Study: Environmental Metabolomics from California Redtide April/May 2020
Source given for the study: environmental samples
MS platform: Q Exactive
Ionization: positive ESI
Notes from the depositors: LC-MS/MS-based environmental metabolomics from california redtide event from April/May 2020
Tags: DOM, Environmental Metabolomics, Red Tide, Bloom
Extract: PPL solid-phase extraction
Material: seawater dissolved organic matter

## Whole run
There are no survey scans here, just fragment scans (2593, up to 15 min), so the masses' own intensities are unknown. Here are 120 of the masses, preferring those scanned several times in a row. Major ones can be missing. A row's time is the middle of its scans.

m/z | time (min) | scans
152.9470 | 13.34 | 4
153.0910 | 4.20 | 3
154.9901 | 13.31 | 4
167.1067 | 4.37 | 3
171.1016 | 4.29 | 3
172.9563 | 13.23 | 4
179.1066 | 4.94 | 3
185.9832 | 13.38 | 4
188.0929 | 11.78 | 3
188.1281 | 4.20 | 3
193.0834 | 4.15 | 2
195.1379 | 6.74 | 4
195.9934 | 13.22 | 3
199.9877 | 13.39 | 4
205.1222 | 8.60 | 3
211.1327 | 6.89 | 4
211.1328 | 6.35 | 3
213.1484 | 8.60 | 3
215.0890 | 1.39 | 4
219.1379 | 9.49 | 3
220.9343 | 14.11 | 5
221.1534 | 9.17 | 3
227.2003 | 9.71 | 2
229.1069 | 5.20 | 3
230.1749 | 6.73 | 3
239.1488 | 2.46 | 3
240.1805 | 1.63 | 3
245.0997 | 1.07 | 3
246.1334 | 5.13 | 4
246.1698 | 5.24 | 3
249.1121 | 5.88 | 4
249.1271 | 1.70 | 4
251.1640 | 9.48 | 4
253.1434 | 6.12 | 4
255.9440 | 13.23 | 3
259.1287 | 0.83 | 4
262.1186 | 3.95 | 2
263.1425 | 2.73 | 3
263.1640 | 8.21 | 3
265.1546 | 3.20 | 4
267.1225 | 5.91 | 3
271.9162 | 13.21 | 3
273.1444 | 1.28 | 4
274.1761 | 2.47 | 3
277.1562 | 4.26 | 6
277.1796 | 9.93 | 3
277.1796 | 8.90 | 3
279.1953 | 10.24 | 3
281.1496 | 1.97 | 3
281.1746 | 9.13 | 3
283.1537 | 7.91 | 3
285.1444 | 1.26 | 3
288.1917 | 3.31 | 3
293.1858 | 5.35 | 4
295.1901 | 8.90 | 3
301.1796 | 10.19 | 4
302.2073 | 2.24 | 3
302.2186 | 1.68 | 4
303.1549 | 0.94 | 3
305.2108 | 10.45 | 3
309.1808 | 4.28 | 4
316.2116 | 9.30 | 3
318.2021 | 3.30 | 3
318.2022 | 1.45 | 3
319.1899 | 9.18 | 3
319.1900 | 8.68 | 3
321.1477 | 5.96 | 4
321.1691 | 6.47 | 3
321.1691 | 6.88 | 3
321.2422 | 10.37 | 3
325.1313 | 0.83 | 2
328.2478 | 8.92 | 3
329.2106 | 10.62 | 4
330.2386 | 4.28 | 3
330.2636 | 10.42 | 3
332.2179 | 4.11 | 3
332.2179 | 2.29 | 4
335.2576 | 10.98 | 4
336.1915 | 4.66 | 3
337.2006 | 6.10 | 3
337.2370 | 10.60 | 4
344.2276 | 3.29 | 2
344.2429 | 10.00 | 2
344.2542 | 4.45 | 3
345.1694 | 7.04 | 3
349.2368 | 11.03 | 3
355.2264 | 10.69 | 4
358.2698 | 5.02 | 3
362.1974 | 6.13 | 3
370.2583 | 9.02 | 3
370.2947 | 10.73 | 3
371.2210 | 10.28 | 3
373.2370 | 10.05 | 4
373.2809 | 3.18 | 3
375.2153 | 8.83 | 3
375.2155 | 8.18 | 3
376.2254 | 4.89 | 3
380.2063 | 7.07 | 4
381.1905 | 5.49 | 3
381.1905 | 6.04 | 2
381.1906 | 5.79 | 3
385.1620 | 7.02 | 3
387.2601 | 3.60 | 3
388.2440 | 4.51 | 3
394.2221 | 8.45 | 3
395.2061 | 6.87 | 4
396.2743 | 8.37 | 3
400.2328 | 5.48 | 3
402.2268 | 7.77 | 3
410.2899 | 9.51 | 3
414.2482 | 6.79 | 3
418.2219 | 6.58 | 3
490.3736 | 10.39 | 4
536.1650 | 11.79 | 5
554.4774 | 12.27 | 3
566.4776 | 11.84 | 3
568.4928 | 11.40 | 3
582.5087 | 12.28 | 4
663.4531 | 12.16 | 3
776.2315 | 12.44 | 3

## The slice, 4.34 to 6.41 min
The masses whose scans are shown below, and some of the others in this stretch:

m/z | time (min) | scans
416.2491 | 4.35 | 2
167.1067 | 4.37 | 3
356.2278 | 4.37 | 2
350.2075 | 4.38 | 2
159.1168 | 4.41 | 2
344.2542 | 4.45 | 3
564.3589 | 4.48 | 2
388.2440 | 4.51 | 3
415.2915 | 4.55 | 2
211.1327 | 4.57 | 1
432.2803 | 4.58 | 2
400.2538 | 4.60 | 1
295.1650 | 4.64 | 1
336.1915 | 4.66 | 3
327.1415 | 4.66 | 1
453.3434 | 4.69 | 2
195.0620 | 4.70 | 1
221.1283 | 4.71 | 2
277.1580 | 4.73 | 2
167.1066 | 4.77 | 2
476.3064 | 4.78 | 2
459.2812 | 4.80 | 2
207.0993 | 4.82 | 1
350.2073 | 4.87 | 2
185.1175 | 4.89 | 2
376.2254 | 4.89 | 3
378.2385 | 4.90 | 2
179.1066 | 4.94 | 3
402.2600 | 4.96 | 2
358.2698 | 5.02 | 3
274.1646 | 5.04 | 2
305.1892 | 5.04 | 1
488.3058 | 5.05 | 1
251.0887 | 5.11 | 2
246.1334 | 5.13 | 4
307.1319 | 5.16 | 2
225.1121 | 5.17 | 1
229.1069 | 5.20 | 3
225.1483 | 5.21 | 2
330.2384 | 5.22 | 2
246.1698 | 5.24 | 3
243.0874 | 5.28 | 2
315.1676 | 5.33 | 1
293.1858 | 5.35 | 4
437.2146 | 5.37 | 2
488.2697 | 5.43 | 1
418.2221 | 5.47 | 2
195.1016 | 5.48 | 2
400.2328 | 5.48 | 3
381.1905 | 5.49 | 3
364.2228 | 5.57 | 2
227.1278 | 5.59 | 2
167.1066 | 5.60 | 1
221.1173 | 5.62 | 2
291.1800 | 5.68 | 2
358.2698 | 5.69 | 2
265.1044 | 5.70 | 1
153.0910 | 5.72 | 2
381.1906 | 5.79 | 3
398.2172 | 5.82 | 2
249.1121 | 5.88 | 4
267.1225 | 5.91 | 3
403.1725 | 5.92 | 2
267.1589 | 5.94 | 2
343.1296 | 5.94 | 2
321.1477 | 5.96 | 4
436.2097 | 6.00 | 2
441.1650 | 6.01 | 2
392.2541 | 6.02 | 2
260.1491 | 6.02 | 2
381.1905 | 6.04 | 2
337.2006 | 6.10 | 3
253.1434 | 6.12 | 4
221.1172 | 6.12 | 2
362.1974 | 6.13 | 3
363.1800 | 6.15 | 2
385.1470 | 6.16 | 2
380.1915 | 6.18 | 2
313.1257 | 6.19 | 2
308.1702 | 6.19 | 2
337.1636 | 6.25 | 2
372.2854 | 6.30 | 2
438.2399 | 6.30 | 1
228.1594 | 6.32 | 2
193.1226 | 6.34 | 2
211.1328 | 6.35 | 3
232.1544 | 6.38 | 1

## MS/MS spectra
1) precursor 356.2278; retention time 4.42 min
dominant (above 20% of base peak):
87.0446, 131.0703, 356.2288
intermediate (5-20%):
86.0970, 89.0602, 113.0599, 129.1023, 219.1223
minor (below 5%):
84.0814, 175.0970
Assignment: Ion C15H34NO8+, likely [M+NH4]+ of C15H30O8; structure open. (p = 0.79).
Fragment ions: 87.0446 = C4H7O2+; 89.0602 = C4H9O2+; 113.0599 = C6H9O2+; 131.0703 = C6H11O3+; 175.0970 = C8H15O4+; 356.2288 = C15H34NO8+ precursor

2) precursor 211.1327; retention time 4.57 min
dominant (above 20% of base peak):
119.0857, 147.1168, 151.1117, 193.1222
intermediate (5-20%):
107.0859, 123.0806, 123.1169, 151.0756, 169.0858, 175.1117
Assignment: Precursor loses H2O to 193.1222, 2 H2O to 175.1117, C2H4O2 to 151.1117, CH2O2 + H2O to 147.1168. By mass alone: 151.1117 C10H15O+, 147.1168 C11H15+, 123.1169 C9H15+, 123.0806 C8H11O+, 119.0857 C9H11+, 107.0859 C8H11+. Formula: undetermined. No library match.

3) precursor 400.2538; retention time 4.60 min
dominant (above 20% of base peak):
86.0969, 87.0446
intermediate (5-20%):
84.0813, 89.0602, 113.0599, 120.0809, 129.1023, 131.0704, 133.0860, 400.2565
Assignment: By mass alone: 131.0704 C6H11O3+, 129.1023 C6H13N2O+, 120.0809 C8H10N+, 113.0599 C6H9O2+, 89.0602 C4H9O2+, 87.0446 C4H7O2+, 86.0969 C5H12N+, 84.0813 C5H10N+. Ranked ion formulas (unconfirmed): C17H38NO9+, score 0.45. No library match.

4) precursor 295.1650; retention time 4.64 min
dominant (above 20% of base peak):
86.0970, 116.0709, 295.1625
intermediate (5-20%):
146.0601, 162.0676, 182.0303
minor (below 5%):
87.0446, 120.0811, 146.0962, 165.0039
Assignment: Ion formula probably C15H23N2O4+. This ion alone may not settle the call. (p = 0.56).
Fragment ions: 86.0970 = C5H12N+; 87.0446 = C4H7O2+; 116.0709 = C5H10NO2+; 120.0811 = C8H10N+; 146.0601 = C9H8NO+; 146.0962 = C10H12N+; 295.1625 = C15H23N2O4+ precursor

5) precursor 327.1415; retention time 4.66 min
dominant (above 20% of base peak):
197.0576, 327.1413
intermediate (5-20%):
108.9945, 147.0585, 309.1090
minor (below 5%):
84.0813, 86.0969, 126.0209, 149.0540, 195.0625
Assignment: By mass alone: 86.0969 C5H12N+, 84.0813 C5H10N+. Formula: undetermined. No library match.

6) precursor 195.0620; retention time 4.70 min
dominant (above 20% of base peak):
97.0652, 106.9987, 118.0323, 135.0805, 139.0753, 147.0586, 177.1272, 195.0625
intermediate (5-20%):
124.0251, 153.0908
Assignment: Ion C6H15N2OS2+, likely [M+H]+ of C6H14N2OS2; structure open.

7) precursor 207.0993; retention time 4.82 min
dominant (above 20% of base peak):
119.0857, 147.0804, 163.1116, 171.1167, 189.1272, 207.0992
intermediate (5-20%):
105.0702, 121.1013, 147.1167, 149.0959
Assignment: Ion C10H16NaO3+, likely [M+Na]+ of C10H16O3; structure open. This ion alone may not settle the call. (p = 0.88).
Fragment ions: 105.0702 = C8H9+; 119.0857 = C9H11+; 147.0804 = C10H11O+; 149.0959 = C10H13O+; 207.0992 = C10H16NaO3+ precursor

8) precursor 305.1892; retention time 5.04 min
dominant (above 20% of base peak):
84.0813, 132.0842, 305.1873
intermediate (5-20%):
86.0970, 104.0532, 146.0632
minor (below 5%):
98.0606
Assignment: By mass alone: 86.0970 C5H12N+, 84.0813 C5H10N+. Ranked ion formulas (unconfirmed): C14H29N2O3S+, score 0.36. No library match.

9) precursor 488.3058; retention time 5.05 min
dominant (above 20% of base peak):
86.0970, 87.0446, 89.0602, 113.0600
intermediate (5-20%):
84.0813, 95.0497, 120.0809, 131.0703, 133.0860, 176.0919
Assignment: Ranked ion formulas (unconfirmed): C21H46NO11+, score 0.84. Under C21H46NO11+: assigned product ions: 176.0919 C7H14NO4+, 131.0703 C6H11O3+, 113.0600 C6H9O2+, 95.0497 C6H7O+, 89.0602 C4H9O2+, 87.0446 C4H7O2+. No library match.

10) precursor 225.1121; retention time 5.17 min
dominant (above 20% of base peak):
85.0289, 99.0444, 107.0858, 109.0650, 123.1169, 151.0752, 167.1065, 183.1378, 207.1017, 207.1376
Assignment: The ion is C12H17O4+. (p = 0.99).
Fragment ions: 85.0289 = C4H5O2+; 99.0444 = C5H7O2+; 107.0858 = C8H11+; 109.0650 = C7H9O+; 123.1169 = C9H15+; 151.0752 = C9H11O2+ (C3H6O2 lost); 167.1065 = C10H15O2+ (C2H2O2 lost); 207.1017 = C12H15O3+ (H2O lost)

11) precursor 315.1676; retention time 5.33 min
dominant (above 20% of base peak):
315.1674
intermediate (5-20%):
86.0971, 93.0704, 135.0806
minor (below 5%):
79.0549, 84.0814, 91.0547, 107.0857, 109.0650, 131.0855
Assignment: Ion C16H24N2NaO3+, likely [M+Na]+ of C16H24N2O3; structure open. (p = 0.90). Class: Carboxylic acids and derivatives. This ion alone may not settle the call.
Fragment ions: 79.0549 = C6H7+; 84.0814 = C5H10N+; 86.0971 = C5H12N+; 91.0547 = C7H7+; 93.0704 = C7H9+; 107.0857 = C8H11+; 109.0650 = C7H9O+; 131.0855 = C10H11+; 135.0806 = C9H11O+; 315.1674 = C16H24N2NaO3+ precursor

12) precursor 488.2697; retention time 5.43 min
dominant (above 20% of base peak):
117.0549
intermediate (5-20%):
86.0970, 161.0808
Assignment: Tentatively COC(=O)COCCOCCOCCOCCOCCOCCOCCOCC(=O)OC or a related isomer (C20H38O12, [M+NH4]+). (p = 0.50). Class: Carboxylic acids and derivatives.
Fragment ions: 117.0549 = C5H9O3+; 161.0808 = C7H13O4+
Possible structures for C20H38O12 [M+NH4]+ (probability): COC(=O)COCCOCCOCCOCCOCCOCCOCCOCC(=O)OC 0.10; O=C(O)CCOCCOCCOCCOCCOCCOCCOCCOCCC(=O)O 0.09; other 0.81

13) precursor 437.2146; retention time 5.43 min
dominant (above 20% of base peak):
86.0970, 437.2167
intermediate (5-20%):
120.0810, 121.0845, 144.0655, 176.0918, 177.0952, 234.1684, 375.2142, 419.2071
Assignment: By mass alone: 144.0655 C6H10NO3+, 120.0810 C8H10N+, 86.0970 C5H12N+. Formula: undetermined. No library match.

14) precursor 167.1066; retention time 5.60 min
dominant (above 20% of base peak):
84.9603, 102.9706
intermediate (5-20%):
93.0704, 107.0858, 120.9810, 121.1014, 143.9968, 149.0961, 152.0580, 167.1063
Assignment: Ion C10H15O2+, likely [M+H]+ of C10H14O2; structure open. Much of the strong signal is not assigned to this ion.

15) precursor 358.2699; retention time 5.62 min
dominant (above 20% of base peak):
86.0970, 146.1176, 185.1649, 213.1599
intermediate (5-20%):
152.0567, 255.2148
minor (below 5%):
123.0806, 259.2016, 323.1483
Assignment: Tentatively Leu-Leu-Ile, CCC(C)C(NC(=O)C(CC(C)C)NC(=O)C(N)CC(C)C)C(=O)O or a related isomer (C18H35N3O4, [M+H]+). (p = 0.50).
Fragment ions: 86.0970 = C5H12N+; 123.0806 = C8H11O+; 146.1176 = C7H16NO2+; 185.1649 = C10H21N2O+; 213.1599 = C11H21N2O2+; 259.2016 = C13H27N2O3+ (C5H9NO lost)

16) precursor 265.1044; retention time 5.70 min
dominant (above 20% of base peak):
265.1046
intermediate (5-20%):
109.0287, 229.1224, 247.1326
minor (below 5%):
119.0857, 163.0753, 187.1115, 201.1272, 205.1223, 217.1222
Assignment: The ion is C12H18NaO5+. This ion alone may not settle the call. (p = 0.96).
Fragment ions: 109.0287 = C6H5O2+; 119.0857 = C9H11+; 163.0753 = C10H11O2+; 265.1046 = C12H18NaO5+ precursor

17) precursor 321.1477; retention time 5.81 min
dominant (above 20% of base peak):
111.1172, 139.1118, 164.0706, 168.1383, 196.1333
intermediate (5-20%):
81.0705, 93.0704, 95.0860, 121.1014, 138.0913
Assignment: Ion formula probably C13H25N2O5S+. (p = 0.70). Class: Carboxylic acids and derivatives.
Fragment ions: 81.0705 = C6H9+; 93.0704 = C7H9+; 95.0860 = C7H11+; 111.1172 = C8H15+; 138.0913 = C8H12NO+; 139.1118 = C9H15O+; 164.0706 = C9H10NO2+; 168.1383 = C10H18NO+; 196.1333 = C11H18NO2+
Possible structures for C13H24N2O5S [M+H]+ (probability): CCCCCCC=CC(=O)NCC(=O)NCCS(=O)(=O)O (in silico) 0.14; other 0.86

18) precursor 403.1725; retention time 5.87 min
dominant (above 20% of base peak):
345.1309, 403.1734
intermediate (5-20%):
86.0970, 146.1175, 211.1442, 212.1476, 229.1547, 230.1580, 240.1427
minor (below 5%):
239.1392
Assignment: By mass alone: 146.1175 C7H16NO2+, 86.0970 C5H12N+. Formula: undetermined. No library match.

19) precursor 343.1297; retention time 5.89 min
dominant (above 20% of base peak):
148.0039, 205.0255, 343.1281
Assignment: Ion C13H24N2NaO5S+, likely [M+Na]+ of C13H24N2O5S; structure open. (p = 0.86). Class: Carboxylic acids and derivatives.
Fragment ions: 205.0255 = C4H10N2NaO4S+; 343.1281 = C13H24N2NaO5S+ precursor
Possible structures for C13H24N2O5S [M+Na]+ (probability): CCCCCCC=CC(=O)NCC(=O)NCCS(=O)(=O)O (in silico) 0.15; other 0.85

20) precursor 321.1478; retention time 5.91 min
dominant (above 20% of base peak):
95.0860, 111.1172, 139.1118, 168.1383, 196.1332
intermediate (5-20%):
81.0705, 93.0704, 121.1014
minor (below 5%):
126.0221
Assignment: Comes out with scan 19, and together they fit one molecule, C13H24N2O5S, as [M+Na]+ there and [M+H]+ here. So this ion is probably C13H25N2O5S+.
Fragment ions: 81.0705 = C6H9+; 93.0704 = C7H9+; 95.0860 = C7H11+; 111.1172 = C8H15+; 126.0221 = C2H8NO3S+; 139.1118 = C9H15O+; 168.1383 = C10H18NO+; 196.1332 = C11H18NO2+
Possible structures for C13H24N2O5S [M+H]+ (probability): CCCCCCC=CC(=O)NCC(=O)NCCS(=O)(=O)O (in silico) 0.14; other 0.86

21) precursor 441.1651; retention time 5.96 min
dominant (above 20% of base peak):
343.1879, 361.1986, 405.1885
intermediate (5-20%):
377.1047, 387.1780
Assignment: Ion C20H31ClNaO7+, likely [M+Na]+ of C20H31ClO7; structure open. (p = 0.87).
Fragment ions: 343.1879 = C19H28NaO4+ (CH3ClO3 lost); 361.1986 = C19H30NaO5+ (CHClO2 lost); 405.1885 = C20H30NaO7+ (HCl lost)

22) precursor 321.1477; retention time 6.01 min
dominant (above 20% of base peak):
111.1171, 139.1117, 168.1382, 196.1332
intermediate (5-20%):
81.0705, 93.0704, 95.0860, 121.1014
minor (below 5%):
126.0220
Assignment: Appears at about the same time as scan 19, and together they fit one molecule, C13H24N2O5S, as [M+Na]+ there and [M+H]+ here. So this ion is probably C13H25N2O5S+.
Fragment ions: 81.0705 = C6H9+; 93.0704 = C7H9+; 95.0860 = C7H11+; 111.1171 = C8H15+; 126.0220 = C2H8NO3S+; 139.1117 = C9H15O+; 168.1382 = C10H18NO+; 196.1332 = C11H18NO2+
Possible structures for C13H24N2O5S [M+H]+ (probability): CCCCCCC=CC(=O)NCC(=O)NCCS(=O)(=O)O (in silico) 0.14; other 0.86

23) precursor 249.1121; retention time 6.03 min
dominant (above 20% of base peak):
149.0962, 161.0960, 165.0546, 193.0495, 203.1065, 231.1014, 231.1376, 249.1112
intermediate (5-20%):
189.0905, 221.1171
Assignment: Precursor loses H2O to 231.1014, CO to 221.1171, CH2O2 to 203.1065, C4H8 to 193.0495. By mass alone: 149.0962 C10H13O+. Formula: undetermined. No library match.

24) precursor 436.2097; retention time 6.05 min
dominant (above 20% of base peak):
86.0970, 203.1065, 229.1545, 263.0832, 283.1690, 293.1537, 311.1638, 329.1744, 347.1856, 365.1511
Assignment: Elutes with scan 21, and the two masses fit one molecule, C20H31ClO7, as [M+Na]+ there and [M+NH4]+ here. Going by this scan only: Probably not a sample metabolite as such: calcium adduct ion, CaC17H36N2O8+. (p = 0.63)

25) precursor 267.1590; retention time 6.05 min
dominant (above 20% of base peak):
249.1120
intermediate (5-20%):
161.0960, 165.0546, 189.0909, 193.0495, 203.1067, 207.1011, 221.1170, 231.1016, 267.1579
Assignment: The ion is C15H23O4+. Much of the strong signal is not assigned to this ion.

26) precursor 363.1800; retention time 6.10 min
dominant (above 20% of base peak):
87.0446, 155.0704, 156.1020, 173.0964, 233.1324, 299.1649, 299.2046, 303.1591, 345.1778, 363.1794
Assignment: Precursor loses C2H4O2 to 303.1591, CH2O2 + H2O to 299.1649. By mass alone: 156.1020 C8H14NO2+, 155.0704 C8H11O3+, 87.0446 C4H7O2+. Formula: undetermined. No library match.

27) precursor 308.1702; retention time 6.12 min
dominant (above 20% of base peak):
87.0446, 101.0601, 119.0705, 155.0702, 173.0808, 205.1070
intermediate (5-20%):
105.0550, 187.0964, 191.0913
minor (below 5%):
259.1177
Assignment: Tentatively COC(=O)CC(C)OC(=O)CC(C)OC(=O)CC(C)O (C13H22O7, [M+NH4]+). (p = 0.51).
Fragment ions: 87.0446 = C4H7O2+; 101.0601 = C5H9O2+; 105.0550 = C4H9O3+; 119.0705 = C5H11O3+; 155.0702 = C8H11O3+; 173.0808 = C8H13O4+; 187.0964 = C9H15O4+; 191.0913 = C8H15O5+; 205.1070 = C9H17O5+; 259.1177 = C12H19O6+
Possible structures for C13H22O7 [M+NH4]+ (probability): COC(=O)CC(C)OC(=O)CC(C)OC(=O)CC(C)O 0.51; other 0.49

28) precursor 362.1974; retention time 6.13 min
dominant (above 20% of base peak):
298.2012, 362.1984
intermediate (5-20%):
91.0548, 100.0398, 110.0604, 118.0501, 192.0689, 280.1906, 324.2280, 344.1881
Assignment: Ion formula probably C20H28NO5+.

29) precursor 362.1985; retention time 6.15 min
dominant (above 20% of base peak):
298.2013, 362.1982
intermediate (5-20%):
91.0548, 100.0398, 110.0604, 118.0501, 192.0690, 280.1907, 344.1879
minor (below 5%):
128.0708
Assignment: Ion formula probably C20H28NO5+.

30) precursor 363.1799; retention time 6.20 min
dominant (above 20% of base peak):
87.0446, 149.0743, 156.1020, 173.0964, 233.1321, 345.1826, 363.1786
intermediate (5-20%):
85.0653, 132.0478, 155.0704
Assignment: Ion C20H27O6+, likely [M+H]+ of C20H26O6; structure open. (p = 0.74).
Fragment ions: 85.0653 = C5H9O+; 87.0446 = C4H7O2+; 155.0704 = C8H11O3+; 173.0964 = C12H13O+; 233.1321 = C18H17+; 363.1786 = C20H27O6+ precursor
Possible structures for C20H26O6 [M+H]+ (probability): Enmein, C=C1C(=O)C23CC1CCC2C12COC(O)C1C(C)(C)C(O)CC2OC3=O 0.14; other 0.86

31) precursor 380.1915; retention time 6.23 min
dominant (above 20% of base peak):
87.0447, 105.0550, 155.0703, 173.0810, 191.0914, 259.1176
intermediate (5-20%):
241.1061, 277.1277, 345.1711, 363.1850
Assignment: [M+NH4]+ of C16H26O9, probably CC(O)CC(=O)OC(C)CC(=O)OC(C)CC(=O)OC(C)CC(=O)O. (p = 0.70). Class: Carboxylic acids and derivatives.
Fragment ions: 87.0447 = C4H7O2+; 105.0550 = C4H9O3+; 155.0703 = C8H11O3+; 173.0810 = C8H13O4+; 191.0914 = C8H15O5+; 259.1176 = C12H19O6+; 277.1277 = C12H21O7+
Possible structures for C16H26O9 [M+NH4]+ (probability): CC(O)CC(=O)OC(C)CC(=O)OC(C)CC(=O)OC(C)CC(=O)O 0.70; other 0.30

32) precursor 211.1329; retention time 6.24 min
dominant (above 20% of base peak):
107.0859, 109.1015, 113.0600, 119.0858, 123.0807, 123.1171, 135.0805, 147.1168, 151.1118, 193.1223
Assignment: Precursor loses H2O to 193.1223, C2H4O2 to 151.1118, CH2O2 + H2O to 147.1168. By mass alone: 151.1118 C10H15O+, 147.1168 C11H15+, 135.0805 C9H11O+, 123.1171 C9H15+, 123.0807 C8H11O+, 119.0858 C9H11+, 113.0600 C6H9O2+, 109.1015 C8H13+, 107.0859 C8H11+. Formula: undetermined. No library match.

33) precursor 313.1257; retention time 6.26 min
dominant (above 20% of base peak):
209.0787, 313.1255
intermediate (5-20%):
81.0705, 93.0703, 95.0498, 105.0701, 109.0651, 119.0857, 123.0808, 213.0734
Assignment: Comes out with scan 27, and the two masses fit one molecule, C13H22O7, as [M+NH4]+ there and [M+Na]+ here. So this ion is probably C13H22NaO7+.
Fragment ions: 81.0705 = C6H9+; 93.0703 = C7H9+; 95.0498 = C6H7O+; 105.0701 = C8H9+; 109.0651 = C7H9O+; 119.0857 = C9H11+; 123.0808 = C8H11O+; 209.0787 = C9H14NaO4+; 213.0734 = C8H14NaO5+; 313.1255 = C13H22NaO7+ precursor

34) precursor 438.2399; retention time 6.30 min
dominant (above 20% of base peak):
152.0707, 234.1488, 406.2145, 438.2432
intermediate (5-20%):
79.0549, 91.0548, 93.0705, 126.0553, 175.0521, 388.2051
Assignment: Ion formula probably C25H32N3O4+. The call may need more than this one scan. (p = 0.64).
Fragment ions: 79.0549 = C6H7+; 91.0548 = C7H7+; 93.0705 = C7H9+; 126.0553 = C6H8NO2+; 152.0707 = C8H10NO2+; 234.1488 = C14H20NO2+; 406.2145 = C24H28N3O3+ (CH4O lost); 438.2432 = C25H32N3O4+ precursor
Possible structures for C25H31N3O4 [M+H]+ (probability): Dicoumaroyl Spermidine, O=C(C=Cc1ccc(O)cc1)NCCCCNCCCNC(=O)C=Cc1ccc(O)cc1 0.20; O=C1CC(c2ccc(O)cc2)NCCCN(C(=O)C=Cc2ccc(O)cc2)CCCCN1 0.07; other 0.73

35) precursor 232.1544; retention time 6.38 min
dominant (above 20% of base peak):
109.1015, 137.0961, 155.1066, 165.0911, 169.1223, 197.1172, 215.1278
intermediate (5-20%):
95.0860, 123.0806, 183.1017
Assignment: The ion is C11H22NO4+. (p = 1.00).
Fragment ions: 95.0860 = C7H11+; 109.1015 = C8H13+; 123.0806 = C8H11O+; 137.0961 = C9H13O+; 155.1066 = C9H15O2+ (C2H7NO2 lost); 165.0911 = C10H13O2+; 169.1223 = C10H17O2+ (CH5NO2 lost); 183.1017 = C10H15O3+; 197.1172 = C11H17O3+ (H2O + NH3 lost); 215.1278 = C11H19O4+ (NH3 lost)

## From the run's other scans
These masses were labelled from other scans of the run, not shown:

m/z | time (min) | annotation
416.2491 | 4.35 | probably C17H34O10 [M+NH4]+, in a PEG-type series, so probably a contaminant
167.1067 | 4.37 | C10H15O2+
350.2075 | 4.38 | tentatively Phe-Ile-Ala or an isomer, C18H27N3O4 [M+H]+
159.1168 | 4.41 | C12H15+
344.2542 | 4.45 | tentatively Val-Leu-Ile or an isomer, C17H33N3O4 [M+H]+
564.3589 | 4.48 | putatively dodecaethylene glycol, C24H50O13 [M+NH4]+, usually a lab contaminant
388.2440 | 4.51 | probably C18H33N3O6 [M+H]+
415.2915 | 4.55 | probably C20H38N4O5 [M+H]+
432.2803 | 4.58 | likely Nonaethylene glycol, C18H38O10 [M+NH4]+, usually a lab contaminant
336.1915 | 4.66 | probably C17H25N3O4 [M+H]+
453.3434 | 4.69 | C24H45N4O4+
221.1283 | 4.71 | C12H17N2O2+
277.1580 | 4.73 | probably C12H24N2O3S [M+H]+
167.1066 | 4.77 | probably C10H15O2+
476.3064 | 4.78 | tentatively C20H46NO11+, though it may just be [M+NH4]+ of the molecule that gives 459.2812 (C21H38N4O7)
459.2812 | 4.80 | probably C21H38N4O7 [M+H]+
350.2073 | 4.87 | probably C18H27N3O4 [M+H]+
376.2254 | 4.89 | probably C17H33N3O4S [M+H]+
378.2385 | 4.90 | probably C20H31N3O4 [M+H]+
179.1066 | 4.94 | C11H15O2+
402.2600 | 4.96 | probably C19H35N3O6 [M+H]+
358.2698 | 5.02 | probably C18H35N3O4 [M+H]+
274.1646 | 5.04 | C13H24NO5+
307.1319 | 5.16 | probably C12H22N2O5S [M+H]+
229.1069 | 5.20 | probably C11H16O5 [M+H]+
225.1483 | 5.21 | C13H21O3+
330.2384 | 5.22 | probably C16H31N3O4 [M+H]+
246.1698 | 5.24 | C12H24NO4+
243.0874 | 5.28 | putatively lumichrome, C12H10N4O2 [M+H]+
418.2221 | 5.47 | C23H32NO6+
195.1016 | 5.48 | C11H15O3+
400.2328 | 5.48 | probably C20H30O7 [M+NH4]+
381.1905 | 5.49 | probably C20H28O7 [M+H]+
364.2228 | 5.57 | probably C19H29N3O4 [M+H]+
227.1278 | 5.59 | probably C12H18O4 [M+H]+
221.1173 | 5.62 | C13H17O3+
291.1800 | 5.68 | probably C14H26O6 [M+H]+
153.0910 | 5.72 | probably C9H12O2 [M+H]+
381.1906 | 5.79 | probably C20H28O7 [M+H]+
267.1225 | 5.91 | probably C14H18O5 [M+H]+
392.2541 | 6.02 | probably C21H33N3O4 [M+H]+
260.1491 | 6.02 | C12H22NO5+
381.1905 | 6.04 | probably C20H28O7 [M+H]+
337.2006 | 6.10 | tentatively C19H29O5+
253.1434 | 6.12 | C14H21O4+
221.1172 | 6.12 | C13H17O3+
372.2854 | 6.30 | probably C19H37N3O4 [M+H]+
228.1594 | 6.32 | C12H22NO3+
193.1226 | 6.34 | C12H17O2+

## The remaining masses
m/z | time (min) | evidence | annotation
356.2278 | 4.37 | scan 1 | probably C15H30O8 [M+NH4]+, in a PEG-type series, so probably a contaminant
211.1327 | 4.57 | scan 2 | not assigned
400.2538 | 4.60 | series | probably a PEG-type polymer or detergent, one of a series 44.026 Da apart in neutral mass
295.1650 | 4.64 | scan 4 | tentatively C15H23N2O4+
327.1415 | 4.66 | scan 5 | not assigned
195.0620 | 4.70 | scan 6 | probably C6H14N2OS2 [M+H]+
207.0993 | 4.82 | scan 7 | probably C10H16O3 [M+Na]+
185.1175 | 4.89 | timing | probably [M+H]+ of the molecule that gives 207.0993 (C10H16O3)
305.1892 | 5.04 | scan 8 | not assigned
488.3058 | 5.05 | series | probably a PEG-type polymer or detergent, one of a series 44.026 Da apart in neutral mass
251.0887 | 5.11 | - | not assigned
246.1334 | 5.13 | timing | probably [M+NH4]+ of the molecule that gives 229.1069 (C11H16O5)
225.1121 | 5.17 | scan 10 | C12H17O4+
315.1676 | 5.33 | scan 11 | probably C16H24N2O3 [M+Na]+
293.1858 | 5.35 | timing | probably [M+H]+ of the molecule that gives 315.1676 (C16H24N2O3)
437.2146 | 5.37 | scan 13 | not assigned
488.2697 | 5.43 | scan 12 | tentatively COC(=O)COCCOCCOCCOCCOCCOCCOCCOCC(=O)OC or an isomer, C20H38O12 [M+NH4]+, usually a lab contaminant
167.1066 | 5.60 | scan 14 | probably C10H14O2 [M+H]+ (the spectrum may be mixed)
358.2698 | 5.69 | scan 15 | tentatively Leu-Leu-Ile or an isomer, C18H35N3O4 [M+H]+
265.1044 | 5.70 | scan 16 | probably C12H18NaO5+
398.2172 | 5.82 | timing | probably [M+NH4]+ of the molecule that gives 381.1906 (C20H28O7)
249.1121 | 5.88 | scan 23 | not assigned
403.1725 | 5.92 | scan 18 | not assigned
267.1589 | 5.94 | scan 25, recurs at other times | probably C15H23O4+ (the spectrum may be mixed) (perhaps background, or a peak's tail)
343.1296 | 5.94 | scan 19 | probably C13H24N2O5S [M+Na]+
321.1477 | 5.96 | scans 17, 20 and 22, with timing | probably [M+H]+ of the molecule that gives 343.1296 (C13H24N2O5S)
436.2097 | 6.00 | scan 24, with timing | probably [M+NH4]+ of the molecule that gives 441.1650 (C20H31ClO7)
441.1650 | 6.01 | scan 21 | probably C20H31ClO7 [M+Na]+
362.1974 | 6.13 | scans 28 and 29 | tentatively C20H28NO5+
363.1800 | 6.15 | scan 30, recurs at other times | probably C20H26O6 [M+H]+ (perhaps background, or a peak's tail)
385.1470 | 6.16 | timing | probably [M+Na]+ of the molecule that gives 380.1915 (C16H26O9)
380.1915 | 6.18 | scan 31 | likely CC(O)CC(=O)OC(C)CC(=O)OC(C)CC(=O)OC(C)CC(=O)O, C16H26O9 [M+NH4]+
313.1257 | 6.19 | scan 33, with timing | probably [M+Na]+ of the molecule that gives 308.1702 (tentatively COC(=O)CC(C)OC(=O)CC(C)OC(=O)CC(C)O)
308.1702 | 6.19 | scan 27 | tentatively COC(=O)CC(C)OC(=O)CC(C)OC(=O)CC(C)O, C13H22O7 [M+NH4]+
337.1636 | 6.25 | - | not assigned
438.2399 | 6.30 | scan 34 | tentatively C25H32N3O4+
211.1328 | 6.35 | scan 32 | not assigned
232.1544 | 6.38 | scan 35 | C11H22NO4+

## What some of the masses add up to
- At 4.82 min, 2 masses probably come from one molecule, C10H16O3: 207.0993 [M+Na]+ and 185.1175 [M+H]+.
- At 5.20 min, 2 masses probably come from one molecule, C11H16O5: 229.1069 [M+H]+ and 246.1334 [M+NH4]+.
- At 5.33 min, 2 masses probably come from one molecule, C16H24N2O3: 315.1676 [M+Na]+ and 293.1858 [M+H]+.
- At 5.79 min, 2 masses probably come from one molecule, C20H28O7: 381.1906 [M+H]+ and 398.2172 [M+NH4]+.
- At 5.94 min, 2 masses probably come from one molecule, C13H24N2O5S: 343.1296 [M+Na]+ and 321.1477 [M+H]+.
- At 6.01 min, 2 masses probably come from one molecule, C20H31ClO7: 441.1650 [M+Na]+ and 436.2097 [M+NH4]+.
- At 6.18 min, 2 masses probably come from one molecule, likely CC(O)CC(=O)OC(C)CC(=O)OC(C)CC(=O)OC(C)CC(=O)O (C16H26O9): 380.1915 [M+NH4]+ and 385.1470 [M+Na]+.
- At 6.19 min, 2 masses probably come from one molecule, tentatively COC(=O)CC(C)OC(=O)CC(C)OC(=O)CC(C)O (C13H22O7): 308.1702 [M+NH4]+ and 313.1257 [M+Na]+.